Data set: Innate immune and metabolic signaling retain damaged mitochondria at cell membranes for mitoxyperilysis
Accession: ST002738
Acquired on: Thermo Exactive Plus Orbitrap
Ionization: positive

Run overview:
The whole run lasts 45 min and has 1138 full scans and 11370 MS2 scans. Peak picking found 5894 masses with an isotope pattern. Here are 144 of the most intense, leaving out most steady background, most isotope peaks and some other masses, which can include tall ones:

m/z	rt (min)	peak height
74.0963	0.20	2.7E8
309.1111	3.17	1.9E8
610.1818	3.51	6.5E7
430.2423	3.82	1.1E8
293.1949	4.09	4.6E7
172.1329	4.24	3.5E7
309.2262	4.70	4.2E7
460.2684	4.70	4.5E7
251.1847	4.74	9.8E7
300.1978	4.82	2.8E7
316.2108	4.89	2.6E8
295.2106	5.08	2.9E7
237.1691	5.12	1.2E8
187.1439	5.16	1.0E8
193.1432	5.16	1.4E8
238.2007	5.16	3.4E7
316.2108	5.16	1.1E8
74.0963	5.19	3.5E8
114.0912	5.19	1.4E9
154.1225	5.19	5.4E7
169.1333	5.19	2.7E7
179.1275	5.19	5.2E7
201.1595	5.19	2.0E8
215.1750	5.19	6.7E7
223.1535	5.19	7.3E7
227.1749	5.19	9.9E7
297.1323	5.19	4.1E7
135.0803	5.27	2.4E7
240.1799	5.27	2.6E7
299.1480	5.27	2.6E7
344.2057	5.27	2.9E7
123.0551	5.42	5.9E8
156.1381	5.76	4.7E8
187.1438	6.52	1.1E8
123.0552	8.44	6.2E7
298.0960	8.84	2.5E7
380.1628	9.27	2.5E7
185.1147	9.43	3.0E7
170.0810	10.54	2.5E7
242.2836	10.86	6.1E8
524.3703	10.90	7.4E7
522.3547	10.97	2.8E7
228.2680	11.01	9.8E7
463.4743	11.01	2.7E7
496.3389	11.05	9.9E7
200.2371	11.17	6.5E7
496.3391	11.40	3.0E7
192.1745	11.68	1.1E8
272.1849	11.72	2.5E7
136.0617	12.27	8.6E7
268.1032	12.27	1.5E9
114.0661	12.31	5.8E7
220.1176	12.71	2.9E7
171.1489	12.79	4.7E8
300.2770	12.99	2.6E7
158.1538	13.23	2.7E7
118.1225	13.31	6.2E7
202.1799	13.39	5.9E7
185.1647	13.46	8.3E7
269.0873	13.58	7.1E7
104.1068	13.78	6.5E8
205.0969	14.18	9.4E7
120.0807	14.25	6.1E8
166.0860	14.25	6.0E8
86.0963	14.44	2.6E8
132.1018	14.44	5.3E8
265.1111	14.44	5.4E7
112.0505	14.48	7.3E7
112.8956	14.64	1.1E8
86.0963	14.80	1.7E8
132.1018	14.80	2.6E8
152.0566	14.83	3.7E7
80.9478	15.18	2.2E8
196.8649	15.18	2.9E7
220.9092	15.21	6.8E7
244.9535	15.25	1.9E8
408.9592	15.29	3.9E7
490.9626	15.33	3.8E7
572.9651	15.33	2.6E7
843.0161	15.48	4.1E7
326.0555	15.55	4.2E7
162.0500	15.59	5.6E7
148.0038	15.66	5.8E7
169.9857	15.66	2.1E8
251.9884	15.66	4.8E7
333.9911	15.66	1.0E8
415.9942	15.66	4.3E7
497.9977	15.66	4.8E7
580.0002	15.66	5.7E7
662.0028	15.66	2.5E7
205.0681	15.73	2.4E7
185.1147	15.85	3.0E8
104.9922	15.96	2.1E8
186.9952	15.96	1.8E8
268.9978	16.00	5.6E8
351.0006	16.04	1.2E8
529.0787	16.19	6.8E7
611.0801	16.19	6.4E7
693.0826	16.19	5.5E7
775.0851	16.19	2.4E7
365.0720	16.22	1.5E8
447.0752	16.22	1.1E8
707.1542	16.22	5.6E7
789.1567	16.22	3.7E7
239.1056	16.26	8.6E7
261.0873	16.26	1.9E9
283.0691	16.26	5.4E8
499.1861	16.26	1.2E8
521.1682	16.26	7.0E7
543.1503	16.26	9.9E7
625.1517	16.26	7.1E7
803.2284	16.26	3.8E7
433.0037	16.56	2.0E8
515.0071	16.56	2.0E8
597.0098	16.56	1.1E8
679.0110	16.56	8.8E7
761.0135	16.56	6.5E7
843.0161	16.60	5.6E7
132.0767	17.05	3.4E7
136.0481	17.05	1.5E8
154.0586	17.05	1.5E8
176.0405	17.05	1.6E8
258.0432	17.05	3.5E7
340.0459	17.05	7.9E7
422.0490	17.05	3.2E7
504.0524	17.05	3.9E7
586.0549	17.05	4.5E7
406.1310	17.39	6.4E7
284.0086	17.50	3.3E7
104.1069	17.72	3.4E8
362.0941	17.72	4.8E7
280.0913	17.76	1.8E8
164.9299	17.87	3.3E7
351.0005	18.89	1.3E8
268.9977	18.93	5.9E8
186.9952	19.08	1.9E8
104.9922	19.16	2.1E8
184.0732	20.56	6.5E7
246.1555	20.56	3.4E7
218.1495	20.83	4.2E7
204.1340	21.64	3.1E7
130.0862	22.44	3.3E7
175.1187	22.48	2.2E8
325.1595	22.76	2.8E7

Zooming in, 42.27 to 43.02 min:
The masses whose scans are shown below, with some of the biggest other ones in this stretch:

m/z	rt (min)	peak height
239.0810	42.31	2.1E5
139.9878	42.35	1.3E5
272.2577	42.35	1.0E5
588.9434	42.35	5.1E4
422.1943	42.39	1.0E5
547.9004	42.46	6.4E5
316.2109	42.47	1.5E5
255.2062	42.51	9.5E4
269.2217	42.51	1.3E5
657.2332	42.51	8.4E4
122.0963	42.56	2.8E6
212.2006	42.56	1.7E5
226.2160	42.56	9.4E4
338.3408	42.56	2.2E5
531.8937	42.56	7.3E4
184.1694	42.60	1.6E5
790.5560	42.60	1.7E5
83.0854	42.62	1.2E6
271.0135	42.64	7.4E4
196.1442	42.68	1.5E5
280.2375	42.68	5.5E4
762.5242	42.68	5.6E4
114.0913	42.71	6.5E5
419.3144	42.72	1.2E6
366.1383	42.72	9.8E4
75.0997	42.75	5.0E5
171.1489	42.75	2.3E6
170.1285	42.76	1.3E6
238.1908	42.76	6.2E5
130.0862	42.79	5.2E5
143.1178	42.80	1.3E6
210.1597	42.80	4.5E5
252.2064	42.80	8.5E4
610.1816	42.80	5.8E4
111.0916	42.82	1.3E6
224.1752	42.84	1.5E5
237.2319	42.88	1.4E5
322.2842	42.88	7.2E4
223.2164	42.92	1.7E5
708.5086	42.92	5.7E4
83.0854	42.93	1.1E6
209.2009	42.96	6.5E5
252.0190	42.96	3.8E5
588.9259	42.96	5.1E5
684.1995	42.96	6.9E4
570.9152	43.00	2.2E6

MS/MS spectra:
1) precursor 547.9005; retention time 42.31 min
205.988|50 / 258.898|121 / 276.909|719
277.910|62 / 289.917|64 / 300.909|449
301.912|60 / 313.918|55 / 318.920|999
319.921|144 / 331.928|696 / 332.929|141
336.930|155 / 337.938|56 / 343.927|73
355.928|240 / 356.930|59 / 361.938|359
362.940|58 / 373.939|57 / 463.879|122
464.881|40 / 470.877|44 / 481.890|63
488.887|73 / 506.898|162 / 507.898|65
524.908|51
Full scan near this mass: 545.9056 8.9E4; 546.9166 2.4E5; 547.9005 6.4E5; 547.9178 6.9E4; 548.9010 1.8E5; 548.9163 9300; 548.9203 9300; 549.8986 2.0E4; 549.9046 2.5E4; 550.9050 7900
Likely inorganic or metal-containing ion.

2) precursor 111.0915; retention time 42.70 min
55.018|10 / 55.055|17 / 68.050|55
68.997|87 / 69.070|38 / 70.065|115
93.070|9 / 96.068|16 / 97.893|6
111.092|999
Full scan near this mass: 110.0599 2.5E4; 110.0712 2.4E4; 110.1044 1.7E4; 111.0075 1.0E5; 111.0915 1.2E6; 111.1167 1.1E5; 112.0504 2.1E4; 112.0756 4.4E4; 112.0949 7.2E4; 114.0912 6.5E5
Ion formula C6H11N2+; adduct and structure open.
Fragment ions: 111.092 precursor | 70.065 C4H8N+ loss of C2H3N | 69.070 C5H9+ loss of CH2N2 | 68.050 C4H6N+ loss of C2H5N | 55.055 C4H7+ loss of C2H4N2

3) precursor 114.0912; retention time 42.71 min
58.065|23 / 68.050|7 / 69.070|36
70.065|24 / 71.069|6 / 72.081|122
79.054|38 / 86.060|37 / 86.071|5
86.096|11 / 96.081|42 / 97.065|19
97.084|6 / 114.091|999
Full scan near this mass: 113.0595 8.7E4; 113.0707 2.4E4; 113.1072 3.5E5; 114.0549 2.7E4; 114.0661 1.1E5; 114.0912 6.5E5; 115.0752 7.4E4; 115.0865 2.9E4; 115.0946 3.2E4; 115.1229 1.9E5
Ion formula C6H12NO+; adduct and structure open.
Fragment ions: 114.091 precursor | 97.065 C6H9O+ loss of NH3 | 96.081 C6H10N+ loss of H2O | 86.096 C5H12N+ loss of CO | 86.060 C4H8NO+ loss of C2H4 | 79.054 C6H7+ loss of H2O + NH3 | 72.081 C4H10N+ loss of C2H2O | 70.065 C4H8N+ loss of C2H4O | 69.070 C5H9+ loss of CH3NO | 68.050 C4H6N+ loss of C2H6O | 58.065 C3H8N+ loss of C3H4O

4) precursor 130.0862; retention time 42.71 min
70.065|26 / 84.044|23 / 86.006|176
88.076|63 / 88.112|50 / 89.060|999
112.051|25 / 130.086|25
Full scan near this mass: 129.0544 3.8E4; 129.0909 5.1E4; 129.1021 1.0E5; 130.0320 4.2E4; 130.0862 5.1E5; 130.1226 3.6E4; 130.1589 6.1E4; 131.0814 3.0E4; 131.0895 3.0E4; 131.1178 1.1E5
Ion formula C6H12NO2+; adduct and structure open.
Fragment ions: 130.086 precursor | 89.060 C4H9O2+ loss of C2H3N | 88.076 C4H10NO+ loss of C2H2O

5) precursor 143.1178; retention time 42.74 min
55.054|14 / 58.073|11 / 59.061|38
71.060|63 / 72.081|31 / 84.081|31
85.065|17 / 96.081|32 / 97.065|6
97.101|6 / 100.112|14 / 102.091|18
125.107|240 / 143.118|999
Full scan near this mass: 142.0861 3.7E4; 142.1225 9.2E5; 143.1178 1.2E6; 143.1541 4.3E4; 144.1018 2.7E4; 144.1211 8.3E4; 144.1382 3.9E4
Ion formula C7H15N2O+; adduct and structure open.
Fragment ions: 143.118 precursor | 125.107 C7H13N2+ loss of H2O | 102.091 C5H12NO+ loss of C2H3N | 100.112 C6H14N+ loss of HNCO | 96.081 C6H10N+ loss of CH5NO | 85.065 C5H9O+ loss of C2H6N2 | 84.081 C5H10N+ loss of C2H5NO | 72.081 C4H10N+ loss of C3H5NO | 71.060 C3H7N2+ loss of C4H8O | 59.061 C2H7N2+ loss of C5H8O | 55.054 C4H7+ loss of C3H8N2O

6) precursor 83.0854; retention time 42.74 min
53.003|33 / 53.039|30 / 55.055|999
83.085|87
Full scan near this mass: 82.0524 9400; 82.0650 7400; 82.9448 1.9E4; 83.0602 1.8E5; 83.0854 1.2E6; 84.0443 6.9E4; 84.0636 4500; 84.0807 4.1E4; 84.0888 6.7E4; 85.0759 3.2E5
Ion formula C6H11+; adduct and structure open.
Fragment ions: 83.085 precursor | 55.055 C4H7+ loss of C2H4

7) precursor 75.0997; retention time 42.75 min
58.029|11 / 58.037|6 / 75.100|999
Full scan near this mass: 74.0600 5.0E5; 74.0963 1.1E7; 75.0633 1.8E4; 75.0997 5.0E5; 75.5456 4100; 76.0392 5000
Tentative composition C4H12N+. The selected precursor is its M+1 isotope peak.

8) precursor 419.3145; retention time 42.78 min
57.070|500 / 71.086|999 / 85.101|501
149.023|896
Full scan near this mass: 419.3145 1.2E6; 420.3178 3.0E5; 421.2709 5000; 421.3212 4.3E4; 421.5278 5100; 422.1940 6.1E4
Level 4: C26H43O4+.
Fragment ions: 149.023 C8H5O3+ | 85.101 C6H13+ | 71.086 C5H11+ | 57.070 C4H9+

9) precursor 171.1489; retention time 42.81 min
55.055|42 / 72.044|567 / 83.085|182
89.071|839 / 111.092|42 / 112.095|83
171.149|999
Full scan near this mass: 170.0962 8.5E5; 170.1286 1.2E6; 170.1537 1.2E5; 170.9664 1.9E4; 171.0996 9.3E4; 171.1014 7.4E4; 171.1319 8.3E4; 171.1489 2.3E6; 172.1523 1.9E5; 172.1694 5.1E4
C9H19N2O+; most likely C9H18N2O as [M+H]+. No structure assigned.
Structure candidates for C9H18N2O [M+H]+, most likely first: 0.28 3-Cyclohexyl-1,1-dimethylurea, CN(C)C(=O)NC1CCCCC1 | 0.72 not listed
Fragment ions: 171.149 precursor | 111.092 C6H11N2+ loss of C3H8O | 89.071 C3H9N2O+ loss of C6H10 | 83.085 C6H11+ loss of C3H8N2O | 72.044 C3H6NO+ loss of C6H13N | 55.055 C4H7+ loss of C5H12N2O

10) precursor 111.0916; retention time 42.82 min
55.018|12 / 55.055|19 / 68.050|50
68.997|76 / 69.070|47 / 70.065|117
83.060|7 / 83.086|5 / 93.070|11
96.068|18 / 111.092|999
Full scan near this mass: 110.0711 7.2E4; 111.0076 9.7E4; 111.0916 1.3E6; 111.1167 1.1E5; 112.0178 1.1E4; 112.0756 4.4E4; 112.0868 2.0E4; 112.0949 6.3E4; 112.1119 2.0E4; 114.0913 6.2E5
Ion formula C6H11N2+; adduct and structure open.
Fragment ions: 111.092 precursor | 83.060 C4H7N2+ loss of C2H4 | 70.065 C4H8N+ loss of C2H3N | 69.070 C5H9+ loss of CH2N2 | 68.050 C4H6N+ loss of C2H5N | 55.055 C4H7+ loss of C2H4N2

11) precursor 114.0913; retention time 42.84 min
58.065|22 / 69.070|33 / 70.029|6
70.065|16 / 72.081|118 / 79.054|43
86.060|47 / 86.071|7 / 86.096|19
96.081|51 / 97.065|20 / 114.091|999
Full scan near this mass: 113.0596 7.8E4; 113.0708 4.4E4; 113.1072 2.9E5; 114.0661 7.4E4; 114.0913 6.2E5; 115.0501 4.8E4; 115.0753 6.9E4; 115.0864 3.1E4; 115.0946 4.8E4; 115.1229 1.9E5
Ion formula C6H12NO+; adduct and structure open.
Fragment ions: 114.091 precursor | 97.065 C6H9O+ loss of NH3 | 96.081 C6H10N+ loss of H2O | 86.096 C5H12N+ loss of CO | 86.060 C4H8NO+ loss of C2H4 | 79.054 C6H7+ loss of H2O + NH3 | 72.081 C4H10N+ loss of C2H2O | 70.065 C4H8N+ loss of C2H4O | 70.029 C3H4NO+ loss of C3H8 | 69.070 C5H9+ loss of CH3NO | 58.065 C3H8N+ loss of C3H4O

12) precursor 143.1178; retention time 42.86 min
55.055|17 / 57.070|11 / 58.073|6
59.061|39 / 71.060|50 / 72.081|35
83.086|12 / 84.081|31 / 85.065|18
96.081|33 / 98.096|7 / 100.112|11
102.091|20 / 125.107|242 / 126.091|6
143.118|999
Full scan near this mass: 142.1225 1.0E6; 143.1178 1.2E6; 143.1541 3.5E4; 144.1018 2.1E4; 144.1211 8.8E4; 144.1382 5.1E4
Ion formula C7H15N2O+; adduct and structure open.
Fragment ions: 143.118 precursor | 125.107 C7H13N2+ loss of H2O | 102.091 C5H12NO+ loss of C2H3N | 100.112 C6H14N+ loss of HNCO | 96.081 C6H10N+ loss of CH5NO | 85.065 C5H9O+ loss of C2H6N2 | 84.081 C5H10N+ loss of C2H5NO | 83.086 C6H11+ loss of CH4N2O | 72.081 C4H10N+ loss of C3H5NO | 71.060 C3H7N2+ loss of C4H8O | 59.061 C2H7N2+ loss of C5H8O | 57.070 C4H9+ loss of C3H6N2O | 55.055 C4H7+ loss of C3H8N2O

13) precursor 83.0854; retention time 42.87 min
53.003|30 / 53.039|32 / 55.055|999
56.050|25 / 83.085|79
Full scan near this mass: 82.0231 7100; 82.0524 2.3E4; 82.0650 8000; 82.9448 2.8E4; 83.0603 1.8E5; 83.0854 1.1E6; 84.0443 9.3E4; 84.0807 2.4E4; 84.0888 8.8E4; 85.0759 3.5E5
Ion formula C6H11+; adduct and structure open.
Fragment ions: 83.085 precursor | 55.055 C4H7+ loss of C2H4

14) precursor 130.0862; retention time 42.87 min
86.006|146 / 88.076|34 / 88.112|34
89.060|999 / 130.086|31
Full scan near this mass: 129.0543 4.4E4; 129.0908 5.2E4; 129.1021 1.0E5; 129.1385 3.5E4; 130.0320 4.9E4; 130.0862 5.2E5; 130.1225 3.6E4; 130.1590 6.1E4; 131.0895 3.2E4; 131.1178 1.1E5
Ion formula C6H12NO2+; adduct and structure open.
Fragment ions: 130.086 precursor | 89.060 C4H9O2+ loss of C2H3N

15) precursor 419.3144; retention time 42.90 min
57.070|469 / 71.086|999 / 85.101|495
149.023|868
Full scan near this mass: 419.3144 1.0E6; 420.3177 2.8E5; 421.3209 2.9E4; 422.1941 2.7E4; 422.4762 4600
The ion is best explained as C26H43O4+.
Fragment ions: 149.023 C8H5O3+ | 85.101 C6H13+ | 71.086 C5H11+ | 57.070 C4H9+

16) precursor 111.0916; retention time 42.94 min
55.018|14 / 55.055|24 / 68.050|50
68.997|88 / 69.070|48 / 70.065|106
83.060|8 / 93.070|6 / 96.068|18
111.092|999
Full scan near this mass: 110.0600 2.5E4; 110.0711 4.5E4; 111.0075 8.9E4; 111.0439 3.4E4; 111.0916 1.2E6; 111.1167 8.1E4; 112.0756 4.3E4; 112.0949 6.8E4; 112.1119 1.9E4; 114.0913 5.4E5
Ion formula C6H11N2+; adduct and structure open.
Fragment ions: 111.092 precursor | 83.060 C4H7N2+ loss of C2H4 | 70.065 C4H8N+ loss of C2H3N | 69.070 C5H9+ loss of CH2N2 | 68.050 C4H6N+ loss of C2H5N | 55.055 C4H7+ loss of C2H4N2

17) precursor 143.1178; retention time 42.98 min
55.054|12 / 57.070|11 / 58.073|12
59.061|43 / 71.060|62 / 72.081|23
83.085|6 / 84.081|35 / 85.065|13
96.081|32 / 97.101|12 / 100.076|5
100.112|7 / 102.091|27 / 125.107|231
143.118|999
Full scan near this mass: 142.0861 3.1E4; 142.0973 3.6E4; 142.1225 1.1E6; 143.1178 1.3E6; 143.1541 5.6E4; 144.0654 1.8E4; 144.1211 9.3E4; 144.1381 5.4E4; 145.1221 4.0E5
Ion formula C7H15N2O+; adduct and structure open.
Fragment ions: 143.118 precursor | 125.107 C7H13N2+ loss of H2O | 102.091 C5H12NO+ loss of C2H3N | 96.081 C6H10N+ loss of CH5NO | 85.065 C5H9O+ loss of C2H6N2 | 84.081 C5H10N+ loss of C2H5NO | 72.081 C4H10N+ loss of C3H5NO | 71.060 C3H7N2+ loss of C4H8O | 59.061 C2H7N2+ loss of C5H8O | 57.070 C4H9+ loss of C3H6N2O | 55.054 C4H7+ loss of C3H8N2O

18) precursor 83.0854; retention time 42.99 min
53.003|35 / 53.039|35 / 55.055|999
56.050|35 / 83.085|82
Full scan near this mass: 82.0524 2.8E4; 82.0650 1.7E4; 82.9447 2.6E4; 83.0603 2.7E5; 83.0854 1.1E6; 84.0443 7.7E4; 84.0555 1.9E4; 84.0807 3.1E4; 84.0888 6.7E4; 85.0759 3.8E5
Ion formula C6H11+; adduct and structure open.
Fragment ions: 83.085 precursor | 55.055 C4H7+ loss of C2H4

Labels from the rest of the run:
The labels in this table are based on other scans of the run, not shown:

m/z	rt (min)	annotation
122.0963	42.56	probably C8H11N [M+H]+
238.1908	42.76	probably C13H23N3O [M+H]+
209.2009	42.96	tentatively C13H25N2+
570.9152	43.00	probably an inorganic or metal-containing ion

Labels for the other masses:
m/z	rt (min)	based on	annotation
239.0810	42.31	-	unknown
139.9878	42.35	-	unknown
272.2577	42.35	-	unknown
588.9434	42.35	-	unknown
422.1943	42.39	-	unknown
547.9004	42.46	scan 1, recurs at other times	probably an inorganic or metal-containing ion (perhaps background, or a peak's tail)
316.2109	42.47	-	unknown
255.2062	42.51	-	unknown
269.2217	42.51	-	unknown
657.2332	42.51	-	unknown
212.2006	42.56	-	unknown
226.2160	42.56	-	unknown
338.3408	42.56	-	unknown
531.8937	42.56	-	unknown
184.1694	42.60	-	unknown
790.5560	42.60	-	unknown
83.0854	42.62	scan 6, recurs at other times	C6H11+ (perhaps background, or a peak's tail)
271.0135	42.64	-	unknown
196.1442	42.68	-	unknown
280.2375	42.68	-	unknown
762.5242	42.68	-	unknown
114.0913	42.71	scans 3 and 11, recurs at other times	C6H12NO+ (perhaps background, or a peak's tail)
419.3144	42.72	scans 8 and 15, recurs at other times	C26H43O4+ (perhaps background, or a peak's tail)
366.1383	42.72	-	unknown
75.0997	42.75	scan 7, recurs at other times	perhaps an isotope peak of C4H12N+ (perhaps background, or a peak's tail)
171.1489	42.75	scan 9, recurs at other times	probably C9H18N2O [M+H]+ (perhaps background, or a peak's tail)
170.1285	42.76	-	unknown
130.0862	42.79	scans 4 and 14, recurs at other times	C6H12NO2+ (perhaps background, or a peak's tail)
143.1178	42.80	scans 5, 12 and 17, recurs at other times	C7H15N2O+ (perhaps background, or a peak's tail)
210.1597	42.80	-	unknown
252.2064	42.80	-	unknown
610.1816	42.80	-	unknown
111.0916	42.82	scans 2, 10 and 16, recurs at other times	C6H11N2+ (perhaps background, or a peak's tail)
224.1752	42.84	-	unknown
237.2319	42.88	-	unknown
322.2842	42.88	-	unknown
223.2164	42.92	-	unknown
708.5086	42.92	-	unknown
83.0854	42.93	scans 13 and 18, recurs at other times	C6H11+ (perhaps background, or a peak's tail)
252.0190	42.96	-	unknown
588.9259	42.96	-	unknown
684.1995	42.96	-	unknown